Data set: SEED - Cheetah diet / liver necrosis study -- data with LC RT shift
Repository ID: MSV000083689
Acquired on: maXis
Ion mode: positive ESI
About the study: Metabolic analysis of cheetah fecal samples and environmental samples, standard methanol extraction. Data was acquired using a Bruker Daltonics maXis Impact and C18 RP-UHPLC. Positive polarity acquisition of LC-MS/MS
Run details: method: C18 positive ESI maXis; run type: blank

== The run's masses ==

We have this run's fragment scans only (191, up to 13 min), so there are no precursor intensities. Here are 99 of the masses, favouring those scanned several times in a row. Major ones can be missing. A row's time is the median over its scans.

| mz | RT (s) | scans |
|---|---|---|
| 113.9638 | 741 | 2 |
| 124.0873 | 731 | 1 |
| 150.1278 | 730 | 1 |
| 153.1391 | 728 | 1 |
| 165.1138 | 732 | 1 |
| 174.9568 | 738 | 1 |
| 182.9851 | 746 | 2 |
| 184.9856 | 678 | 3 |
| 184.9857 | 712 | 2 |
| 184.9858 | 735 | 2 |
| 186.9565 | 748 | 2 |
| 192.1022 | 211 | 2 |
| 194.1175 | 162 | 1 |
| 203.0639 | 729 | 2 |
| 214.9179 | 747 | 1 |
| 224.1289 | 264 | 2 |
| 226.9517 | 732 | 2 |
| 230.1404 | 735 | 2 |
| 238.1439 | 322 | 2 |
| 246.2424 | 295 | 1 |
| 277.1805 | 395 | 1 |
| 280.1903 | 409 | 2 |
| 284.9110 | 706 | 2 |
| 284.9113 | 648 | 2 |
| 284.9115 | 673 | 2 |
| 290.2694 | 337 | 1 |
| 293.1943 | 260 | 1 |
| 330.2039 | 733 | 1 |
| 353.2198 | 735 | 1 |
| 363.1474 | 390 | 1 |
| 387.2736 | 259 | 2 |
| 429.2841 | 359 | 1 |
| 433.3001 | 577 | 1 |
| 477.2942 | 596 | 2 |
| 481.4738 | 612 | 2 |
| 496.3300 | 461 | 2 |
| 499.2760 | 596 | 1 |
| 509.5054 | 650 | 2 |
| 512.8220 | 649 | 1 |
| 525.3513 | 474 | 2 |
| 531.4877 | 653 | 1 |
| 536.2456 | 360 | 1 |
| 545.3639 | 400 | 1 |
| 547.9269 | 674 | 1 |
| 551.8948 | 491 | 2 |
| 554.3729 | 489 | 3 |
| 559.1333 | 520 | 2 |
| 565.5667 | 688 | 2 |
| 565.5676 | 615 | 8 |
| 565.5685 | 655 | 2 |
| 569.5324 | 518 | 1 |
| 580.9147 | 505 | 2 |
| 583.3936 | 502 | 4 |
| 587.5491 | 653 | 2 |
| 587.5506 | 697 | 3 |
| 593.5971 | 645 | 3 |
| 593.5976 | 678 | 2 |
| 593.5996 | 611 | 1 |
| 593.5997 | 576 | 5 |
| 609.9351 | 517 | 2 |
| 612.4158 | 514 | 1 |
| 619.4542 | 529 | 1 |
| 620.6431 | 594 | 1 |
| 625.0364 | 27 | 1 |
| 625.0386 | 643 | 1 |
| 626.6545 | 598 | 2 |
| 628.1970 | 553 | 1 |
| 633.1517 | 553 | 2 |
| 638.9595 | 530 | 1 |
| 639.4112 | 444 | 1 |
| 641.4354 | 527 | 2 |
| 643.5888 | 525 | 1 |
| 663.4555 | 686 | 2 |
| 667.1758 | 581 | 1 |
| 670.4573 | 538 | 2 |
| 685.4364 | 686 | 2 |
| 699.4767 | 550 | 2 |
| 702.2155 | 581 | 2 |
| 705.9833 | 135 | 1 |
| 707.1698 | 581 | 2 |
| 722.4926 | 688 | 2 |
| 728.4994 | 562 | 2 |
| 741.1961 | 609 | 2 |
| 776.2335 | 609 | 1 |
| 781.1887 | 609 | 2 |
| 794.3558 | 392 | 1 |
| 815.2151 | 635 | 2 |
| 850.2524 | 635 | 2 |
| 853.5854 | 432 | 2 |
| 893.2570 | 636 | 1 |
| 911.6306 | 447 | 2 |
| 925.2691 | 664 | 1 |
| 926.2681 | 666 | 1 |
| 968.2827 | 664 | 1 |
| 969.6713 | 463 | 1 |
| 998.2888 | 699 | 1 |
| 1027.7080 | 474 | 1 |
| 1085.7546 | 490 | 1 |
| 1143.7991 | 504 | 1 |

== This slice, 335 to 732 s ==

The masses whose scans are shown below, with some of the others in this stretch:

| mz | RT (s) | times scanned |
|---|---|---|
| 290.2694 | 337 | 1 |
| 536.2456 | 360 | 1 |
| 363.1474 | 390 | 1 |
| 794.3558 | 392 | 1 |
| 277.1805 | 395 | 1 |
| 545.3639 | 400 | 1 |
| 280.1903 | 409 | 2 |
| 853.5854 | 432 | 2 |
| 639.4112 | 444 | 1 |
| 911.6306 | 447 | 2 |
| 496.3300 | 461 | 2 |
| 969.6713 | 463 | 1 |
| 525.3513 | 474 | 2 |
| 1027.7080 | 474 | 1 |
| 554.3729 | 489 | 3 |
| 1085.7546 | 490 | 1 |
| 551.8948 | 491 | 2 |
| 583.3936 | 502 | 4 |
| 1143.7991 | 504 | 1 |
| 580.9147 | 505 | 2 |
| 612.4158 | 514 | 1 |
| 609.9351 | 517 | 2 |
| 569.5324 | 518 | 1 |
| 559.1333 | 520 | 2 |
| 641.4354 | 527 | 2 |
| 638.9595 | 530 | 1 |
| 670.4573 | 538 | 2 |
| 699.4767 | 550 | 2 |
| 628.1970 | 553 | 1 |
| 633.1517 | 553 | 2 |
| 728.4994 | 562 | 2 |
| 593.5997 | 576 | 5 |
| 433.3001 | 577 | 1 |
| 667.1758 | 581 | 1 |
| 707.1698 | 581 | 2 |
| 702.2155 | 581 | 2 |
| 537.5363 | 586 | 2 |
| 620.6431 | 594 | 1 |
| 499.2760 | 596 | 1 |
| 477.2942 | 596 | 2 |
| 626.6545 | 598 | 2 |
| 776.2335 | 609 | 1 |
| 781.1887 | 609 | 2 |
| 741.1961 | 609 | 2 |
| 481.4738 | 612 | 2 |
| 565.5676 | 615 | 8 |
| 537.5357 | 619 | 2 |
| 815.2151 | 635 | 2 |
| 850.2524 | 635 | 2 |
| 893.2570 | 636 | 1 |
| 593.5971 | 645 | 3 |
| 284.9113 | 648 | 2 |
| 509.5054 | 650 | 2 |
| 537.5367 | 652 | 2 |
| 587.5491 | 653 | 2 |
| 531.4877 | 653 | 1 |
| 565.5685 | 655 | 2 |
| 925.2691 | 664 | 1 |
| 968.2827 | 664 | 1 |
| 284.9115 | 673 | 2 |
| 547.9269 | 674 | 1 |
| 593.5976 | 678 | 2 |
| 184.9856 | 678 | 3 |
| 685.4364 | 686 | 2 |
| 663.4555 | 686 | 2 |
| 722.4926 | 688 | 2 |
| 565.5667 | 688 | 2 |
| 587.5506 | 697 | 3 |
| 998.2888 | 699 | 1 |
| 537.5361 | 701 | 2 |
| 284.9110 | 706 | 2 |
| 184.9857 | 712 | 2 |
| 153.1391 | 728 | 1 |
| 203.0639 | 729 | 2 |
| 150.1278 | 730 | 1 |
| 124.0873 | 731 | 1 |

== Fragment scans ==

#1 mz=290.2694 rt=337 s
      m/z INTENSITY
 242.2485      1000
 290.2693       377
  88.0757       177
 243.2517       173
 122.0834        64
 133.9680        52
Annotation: Likely formula C16H35NO3 ([M+H]+, ion C16H36NO3+). Likely class: Organonitrogen compounds.
Ranked candidates for C16H35NO3 [M+H]+: N,N-bis(2-hydroxyethyl)dodecan-1-amine oxide, CCCCCCCCCCCC[N+]([O-])(CCO)CCO 0.46; not listed 0.54

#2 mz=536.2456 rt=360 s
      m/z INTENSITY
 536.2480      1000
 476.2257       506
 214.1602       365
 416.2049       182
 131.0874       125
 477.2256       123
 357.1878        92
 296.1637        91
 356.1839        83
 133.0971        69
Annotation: Neutral losses: C2H4O2 to 476.2257, C6H12O6 to 356.1839. No confident formula. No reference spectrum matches.

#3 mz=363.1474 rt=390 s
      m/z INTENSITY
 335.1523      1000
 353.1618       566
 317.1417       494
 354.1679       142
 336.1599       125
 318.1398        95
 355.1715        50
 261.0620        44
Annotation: Neutral losses: CO to 335.1523, CH2O2 to 317.1417. No confident formula. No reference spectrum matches.

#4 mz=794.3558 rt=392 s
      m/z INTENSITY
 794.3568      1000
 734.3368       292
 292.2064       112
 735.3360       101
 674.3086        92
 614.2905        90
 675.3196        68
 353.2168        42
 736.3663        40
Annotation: Neutral losses: C2H4O2 to 734.3368, C6H12O6 to 614.2905. No confident formula. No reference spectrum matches.

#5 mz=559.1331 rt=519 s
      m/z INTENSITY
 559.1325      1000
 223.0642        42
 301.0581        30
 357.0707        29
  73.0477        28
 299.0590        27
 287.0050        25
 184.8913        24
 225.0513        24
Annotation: Likely siloxane background ion. This scan alone may not settle the call.

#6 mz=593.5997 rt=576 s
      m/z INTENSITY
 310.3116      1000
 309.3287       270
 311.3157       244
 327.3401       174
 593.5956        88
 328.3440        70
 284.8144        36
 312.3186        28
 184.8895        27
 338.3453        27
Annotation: Ranked ion formulas (unconfirmed): C38H77N2O2+, score 0.41. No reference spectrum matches.

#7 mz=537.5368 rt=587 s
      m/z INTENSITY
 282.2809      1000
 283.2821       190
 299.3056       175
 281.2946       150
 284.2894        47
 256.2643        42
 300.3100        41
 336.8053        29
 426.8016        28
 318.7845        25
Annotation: Composition C34H69N2O2+; not identified further. This scan alone may not settle the call.

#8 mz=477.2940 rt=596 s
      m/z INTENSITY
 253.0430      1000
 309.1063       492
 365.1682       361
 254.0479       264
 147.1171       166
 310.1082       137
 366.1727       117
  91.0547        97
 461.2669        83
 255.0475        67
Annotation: No confident formula. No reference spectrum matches.

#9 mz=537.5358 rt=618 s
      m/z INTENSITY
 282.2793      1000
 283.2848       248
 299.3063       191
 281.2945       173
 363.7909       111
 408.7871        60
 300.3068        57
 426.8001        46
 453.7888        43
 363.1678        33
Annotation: Tentatively N-[2-(hexadecanoylamino)ethyl]hexadecanamide, CCCCCCCCCCCCCCCC(=O)NCCNC(=O)CCCCCCCCCCCCCCC or a related isomer (C34H68N2O2, [M+H]+). Likely class: Fatty Acyls.

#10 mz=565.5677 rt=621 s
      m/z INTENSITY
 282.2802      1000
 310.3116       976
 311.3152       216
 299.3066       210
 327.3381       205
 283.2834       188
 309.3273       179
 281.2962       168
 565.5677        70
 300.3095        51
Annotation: [M+H]+ of C36H72N2O2; probably N-[2-(hexadecanoylamino)ethyl]octadecanamide, CCCCCCCCCCCCCCCCCC(=O)NCCNC(=O)CCCCCCCCCCCCCCC or a near isomer. Likely class: Fatty Acyls.

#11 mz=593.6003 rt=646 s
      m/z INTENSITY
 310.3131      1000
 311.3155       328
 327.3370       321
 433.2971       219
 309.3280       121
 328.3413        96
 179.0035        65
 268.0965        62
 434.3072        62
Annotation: Ion formula probably C38H77N2O2+. This spectrum alone may not be enough to confirm it.

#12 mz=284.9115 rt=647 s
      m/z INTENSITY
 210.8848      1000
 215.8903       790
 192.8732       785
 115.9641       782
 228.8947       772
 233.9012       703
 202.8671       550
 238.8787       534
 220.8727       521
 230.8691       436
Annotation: Likely inorganic or metal-containing ion.

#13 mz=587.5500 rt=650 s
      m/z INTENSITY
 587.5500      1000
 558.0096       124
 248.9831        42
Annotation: Composition C36H72N2NaO2+; not identified further. This ion alone may not settle the call.

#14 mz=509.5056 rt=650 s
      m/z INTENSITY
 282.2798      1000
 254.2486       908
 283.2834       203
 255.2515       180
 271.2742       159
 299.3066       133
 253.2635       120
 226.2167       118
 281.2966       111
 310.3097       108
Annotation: Tentatively N-[2-(tetradecanoylamino)ethyl]hexadecanamide, CCCCCCCCCCCCCCCC(=O)NCCNC(=O)CCCCCCCCCCCCC or a related isomer (C32H64N2O2, [M+H]+). Likely class: Fatty Acyls.

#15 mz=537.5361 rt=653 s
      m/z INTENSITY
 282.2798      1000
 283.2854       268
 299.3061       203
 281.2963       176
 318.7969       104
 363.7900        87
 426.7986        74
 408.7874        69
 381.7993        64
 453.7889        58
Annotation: Tentatively N-[2-(hexadecanoylamino)ethyl]hexadecanamide, CCCCCCCCCCCCCCCC(=O)NCCNC(=O)CCCCCCCCCCCCCCC or a related isomer (C34H68N2O2, [M+H]+).

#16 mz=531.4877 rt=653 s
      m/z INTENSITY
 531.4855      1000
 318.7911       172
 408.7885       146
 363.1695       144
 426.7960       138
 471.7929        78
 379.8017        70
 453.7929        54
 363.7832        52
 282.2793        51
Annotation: Elutes with scan 14, and the two masses fit one molecule, C32H64N2O2, as [M+H]+ there and [M+Na]+ here. So this ion is probably C32H64N2NaO2+.

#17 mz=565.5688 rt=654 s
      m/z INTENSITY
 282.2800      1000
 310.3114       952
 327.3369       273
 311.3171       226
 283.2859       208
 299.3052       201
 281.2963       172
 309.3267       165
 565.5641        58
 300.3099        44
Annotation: [M+H]+ of C36H72N2O2; probably N-[2-(hexadecanoylamino)ethyl]octadecanamide, CCCCCCCCCCCCCCCCCC(=O)NCCNC(=O)CCCCCCCCCCCCCCC or a near isomer. Likely class: Fatty Acyls.

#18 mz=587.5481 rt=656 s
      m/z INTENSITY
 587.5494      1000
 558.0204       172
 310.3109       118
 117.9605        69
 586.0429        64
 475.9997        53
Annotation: Appears at about the same time as scan 17, and together they fit one molecule, C36H72N2O2, as [M+H]+ there and [M+Na]+ here. That would make the ion C36H72N2NaO2+.

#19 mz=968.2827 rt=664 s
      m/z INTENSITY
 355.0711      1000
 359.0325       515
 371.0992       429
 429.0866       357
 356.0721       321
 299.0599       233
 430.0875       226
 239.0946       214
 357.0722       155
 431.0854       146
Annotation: Likely siloxane background ion.

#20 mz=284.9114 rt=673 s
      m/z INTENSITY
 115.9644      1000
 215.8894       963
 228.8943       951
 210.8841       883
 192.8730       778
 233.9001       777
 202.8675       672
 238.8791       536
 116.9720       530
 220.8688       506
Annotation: Likely inorganic or metal-containing ion.

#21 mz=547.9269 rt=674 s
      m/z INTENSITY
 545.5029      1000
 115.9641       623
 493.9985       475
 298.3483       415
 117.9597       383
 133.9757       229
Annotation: Likely inorganic or metal-containing ion.

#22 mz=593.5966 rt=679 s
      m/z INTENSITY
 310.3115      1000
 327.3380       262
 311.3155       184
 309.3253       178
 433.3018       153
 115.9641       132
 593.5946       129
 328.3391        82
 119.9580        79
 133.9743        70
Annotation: Ion formula probably C38H77N2O2+. This spectrum alone may not be enough to confirm it.
Ranked candidates for C38H76N2O2 [M+H]+: CCCCCCCCCCCCCCCCCC(=O)NCCNC(=O)CCCCCCCCCCCCCCCCC 0.45; N-(2-aminoethyl)-N-octadecanoyloctadecanamide, CCCCCCCCCCCCCCCCCC(=O)N(CCN)C(=O)CCCCCCCCCCCCCCCCC 0.03; not listed 0.52

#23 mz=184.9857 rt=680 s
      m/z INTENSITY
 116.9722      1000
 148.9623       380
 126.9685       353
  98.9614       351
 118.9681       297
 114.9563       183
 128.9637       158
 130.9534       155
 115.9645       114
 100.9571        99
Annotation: Likely inorganic or metal-containing ion.

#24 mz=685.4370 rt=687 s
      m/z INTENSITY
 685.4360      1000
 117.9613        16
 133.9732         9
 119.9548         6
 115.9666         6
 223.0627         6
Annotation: Ion formula probably C42H63NaO4P+. This scan alone may not settle the call.

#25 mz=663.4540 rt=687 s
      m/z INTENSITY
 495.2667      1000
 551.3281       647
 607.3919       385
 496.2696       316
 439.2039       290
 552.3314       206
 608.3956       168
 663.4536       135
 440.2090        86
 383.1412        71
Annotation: C42H63O4P, seen as [M+H]+. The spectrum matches Tris(2,4-di-tert-butylphenyl)phosphate, CC(C)(C)c1ccc(OP(=O)(Oc2ccc(C(C)(C)C)cc2C(C)(C)C)Oc2ccc(C(C)(C)C)cc2C(C)(C)C)c(C(C)(C)C)c1 (MSI level 2).

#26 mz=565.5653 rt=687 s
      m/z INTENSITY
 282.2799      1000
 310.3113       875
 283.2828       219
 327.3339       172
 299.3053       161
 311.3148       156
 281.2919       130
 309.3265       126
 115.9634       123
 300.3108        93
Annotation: Ion formula probably C36H73N2O2+. This spectrum alone may not be enough to confirm it.
Ranked candidates for C36H72N2O2 [M+H]+: N-[2-(hexadecanoylamino)ethyl]octadecanamide, CCCCCCCCCCCCCCCCCC(=O)NCCNC(=O)CCCCCCCCCCCCCCC 0.11; CCCCCCCCCCCCCCCC(=O)NCCN(CC)C(=O)CCCCCCCCCCCCCCC (in silico) 0.05; not listed 0.84

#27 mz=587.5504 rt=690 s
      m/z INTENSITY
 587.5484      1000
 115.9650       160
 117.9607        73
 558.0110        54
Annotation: Composition C36H72N2NaO2+; not identified further. This ion alone may not settle the call.

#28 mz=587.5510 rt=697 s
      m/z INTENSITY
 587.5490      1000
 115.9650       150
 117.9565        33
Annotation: Likely inorganic or metal-containing ion. This scan alone may not settle the call.

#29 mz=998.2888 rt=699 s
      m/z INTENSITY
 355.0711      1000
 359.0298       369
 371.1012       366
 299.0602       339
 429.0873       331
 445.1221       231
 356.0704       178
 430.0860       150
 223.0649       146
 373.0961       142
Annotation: Likely siloxane background ion.

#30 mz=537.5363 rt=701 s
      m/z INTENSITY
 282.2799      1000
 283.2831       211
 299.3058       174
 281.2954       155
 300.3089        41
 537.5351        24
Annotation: Tentatively N-[2-(hexadecanoylamino)ethyl]hexadecanamide, CCCCCCCCCCCCCCCC(=O)NCCNC(=O)CCCCCCCCCCCCCCC or a related isomer (C34H68N2O2, [M+H]+). Likely class: Fatty Acyls.

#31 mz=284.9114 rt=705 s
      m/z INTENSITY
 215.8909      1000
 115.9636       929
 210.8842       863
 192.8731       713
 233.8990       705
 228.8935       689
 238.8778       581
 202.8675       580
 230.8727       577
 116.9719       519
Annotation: Likely inorganic or metal-containing ion.

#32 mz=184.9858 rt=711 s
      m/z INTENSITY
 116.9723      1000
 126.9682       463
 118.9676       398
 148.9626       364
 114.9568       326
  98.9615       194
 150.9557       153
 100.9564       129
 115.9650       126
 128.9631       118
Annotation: Likely inorganic or metal-containing ion.

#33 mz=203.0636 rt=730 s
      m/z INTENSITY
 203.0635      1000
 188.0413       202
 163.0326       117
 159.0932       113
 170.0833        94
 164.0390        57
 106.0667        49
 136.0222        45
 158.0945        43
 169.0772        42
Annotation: Composition C11H11N2S+; not identified further. This scan alone may not settle the call.
Ranked candidates: 1,6-dimethyl-[1,3]thiazolo[3,2-a]benzimidazole, Cc1ccc2c(c1)nc1scc(C)n12 as [M+H]+ 0.04; 1,4-dimethyl-[1,3]thiazolo[3,2-a]benzimidazol-4-ium, Cc1csc2n1c1ccccc1[n+]2C as [M]+ 0.03; 3-methyl-4H-[1,3]thiazino[3,2-a]benzimidazole, CC1=CSc2nc3ccccc3n2C1 as [M+H]+ 0.03; not listed 0.90

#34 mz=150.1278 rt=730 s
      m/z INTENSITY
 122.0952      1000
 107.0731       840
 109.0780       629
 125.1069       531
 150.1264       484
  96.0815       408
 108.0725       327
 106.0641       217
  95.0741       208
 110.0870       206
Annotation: Composition C10H16N+; not identified further.

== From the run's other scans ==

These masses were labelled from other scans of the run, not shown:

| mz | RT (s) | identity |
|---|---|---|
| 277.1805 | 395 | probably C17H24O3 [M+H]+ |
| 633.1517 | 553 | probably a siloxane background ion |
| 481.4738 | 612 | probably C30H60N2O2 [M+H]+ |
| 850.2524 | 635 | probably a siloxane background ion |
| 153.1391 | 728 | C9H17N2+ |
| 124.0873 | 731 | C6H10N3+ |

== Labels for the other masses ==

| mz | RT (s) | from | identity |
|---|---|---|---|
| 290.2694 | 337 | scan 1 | probably C16H35NO3 [M+H]+ |
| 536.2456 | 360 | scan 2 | no label |
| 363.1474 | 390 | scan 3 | no label |
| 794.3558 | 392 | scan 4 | no label |
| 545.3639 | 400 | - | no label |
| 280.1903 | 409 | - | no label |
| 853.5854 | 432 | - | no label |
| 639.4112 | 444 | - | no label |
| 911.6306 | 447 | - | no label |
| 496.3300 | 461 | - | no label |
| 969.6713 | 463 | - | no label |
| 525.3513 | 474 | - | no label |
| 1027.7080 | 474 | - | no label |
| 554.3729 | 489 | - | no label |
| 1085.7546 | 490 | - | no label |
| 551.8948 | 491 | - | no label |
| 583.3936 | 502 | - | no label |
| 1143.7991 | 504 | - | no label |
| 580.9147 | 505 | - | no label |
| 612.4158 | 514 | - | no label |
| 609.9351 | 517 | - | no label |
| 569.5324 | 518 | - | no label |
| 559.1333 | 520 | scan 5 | probably a siloxane background ion |
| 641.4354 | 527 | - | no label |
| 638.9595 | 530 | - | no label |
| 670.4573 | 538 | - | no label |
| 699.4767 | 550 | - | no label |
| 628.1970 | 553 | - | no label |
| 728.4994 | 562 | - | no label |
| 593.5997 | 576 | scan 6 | no label |
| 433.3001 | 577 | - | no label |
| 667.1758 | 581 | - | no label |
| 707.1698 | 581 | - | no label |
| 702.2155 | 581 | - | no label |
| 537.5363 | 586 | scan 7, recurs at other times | probably C34H69N2O2+ (perhaps background, or a peak's tail) |
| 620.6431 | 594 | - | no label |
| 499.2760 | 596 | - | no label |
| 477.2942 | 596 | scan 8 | no label |
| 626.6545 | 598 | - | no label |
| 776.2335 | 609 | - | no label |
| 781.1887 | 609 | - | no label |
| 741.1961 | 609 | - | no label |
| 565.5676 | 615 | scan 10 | likely N-[2-(hexadecanoylamino)ethyl]octadecanamide or an isomer, C36H72N2O2 [M+H]+, usually a lab contaminant |
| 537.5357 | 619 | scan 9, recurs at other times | tentatively N-[2-(hexadecanoylamino)ethyl]hexadecanamide or an isomer, C34H68N2O2 [M+H]+, usually a lab contaminant (perhaps background, or a peak's tail) |
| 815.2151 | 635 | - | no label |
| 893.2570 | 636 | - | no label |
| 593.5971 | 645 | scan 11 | tentatively C38H77N2O2+ |
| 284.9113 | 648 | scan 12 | probably an inorganic or metal-containing ion |
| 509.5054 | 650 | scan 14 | tentatively N-[2-(tetradecanoylamino)ethyl]hexadecanamide or an isomer, C32H64N2O2 [M+H]+, usually a lab contaminant |
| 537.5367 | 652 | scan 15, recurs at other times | tentatively N-[2-(hexadecanoylamino)ethyl]hexadecanamide or an isomer, C34H68N2O2 [M+H]+, usually a lab contaminant (perhaps background, or a peak's tail) |
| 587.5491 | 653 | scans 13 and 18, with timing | probably [M+Na]+ of the molecule that gives 565.5685 (likely N-[2-(hexadecanoylamino)ethyl]octadecanamide or an isomer), usually a lab contaminant |
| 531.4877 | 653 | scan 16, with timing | probably [M+Na]+ of the molecule that gives 509.5054 (C32H64N2O2), usually a lab contaminant |
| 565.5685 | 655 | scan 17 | likely N-[2-(hexadecanoylamino)ethyl]octadecanamide or an isomer, C36H72N2O2 [M+H]+, usually a lab contaminant |
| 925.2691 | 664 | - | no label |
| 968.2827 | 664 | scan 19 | probably a siloxane background ion |
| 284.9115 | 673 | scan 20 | probably an inorganic or metal-containing ion |
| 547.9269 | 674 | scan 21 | probably an inorganic or metal-containing ion |
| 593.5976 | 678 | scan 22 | tentatively C38H77N2O2+ |
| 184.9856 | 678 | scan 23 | probably an inorganic or metal-containing ion |
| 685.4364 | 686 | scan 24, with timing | probably [M+Na]+ of the molecule that gives 663.4555 (putatively Tris(2,4-di-tert-butylphenyl)phosphate), usually a lab contaminant |
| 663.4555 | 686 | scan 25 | putatively Tris(2,4-di-tert-butylphenyl)phosphate, C42H63O4P [M+H]+, usually a lab contaminant |
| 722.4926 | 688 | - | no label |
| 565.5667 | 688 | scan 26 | tentatively C36H73N2O2+ |
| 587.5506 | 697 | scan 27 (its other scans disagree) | probably C36H72N2NaO2+ |
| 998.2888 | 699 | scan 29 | probably a siloxane background ion |
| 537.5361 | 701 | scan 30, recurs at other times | tentatively N-[2-(hexadecanoylamino)ethyl]hexadecanamide or an isomer, C34H68N2O2 [M+H]+, usually a lab contaminant (perhaps background, or a peak's tail) |
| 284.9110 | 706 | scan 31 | probably an inorganic or metal-containing ion |
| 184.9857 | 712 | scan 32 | probably an inorganic or metal-containing ion |
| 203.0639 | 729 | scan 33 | probably C11H11N2S+ |
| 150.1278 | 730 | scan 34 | probably C10H16N+ |

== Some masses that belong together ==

- At 650 s, 2 masses probably come from one molecule, tentatively N-[2-(tetradecanoylamino)ethyl]hexadecanamide or an isomer (C32H64N2O2), usually a lab contaminant: 509.5054 [M+H]+ and 531.4877 [M+Na]+.
- At 655 s, 2 masses probably come from one molecule, likely N-[2-(hexadecanoylamino)ethyl]octadecanamide or an isomer (C36H72N2O2), usually a lab contaminant: 565.5685 [M+H]+ and 587.5491 [M+Na]+.
- At 686 s, 2 masses probably come from one molecule, putatively Tris(2,4-di-tert-butylphenyl)phosphate (C42H63O4P), usually a lab contaminant: 663.4555 [M+H]+ and 685.4364 [M+Na]+.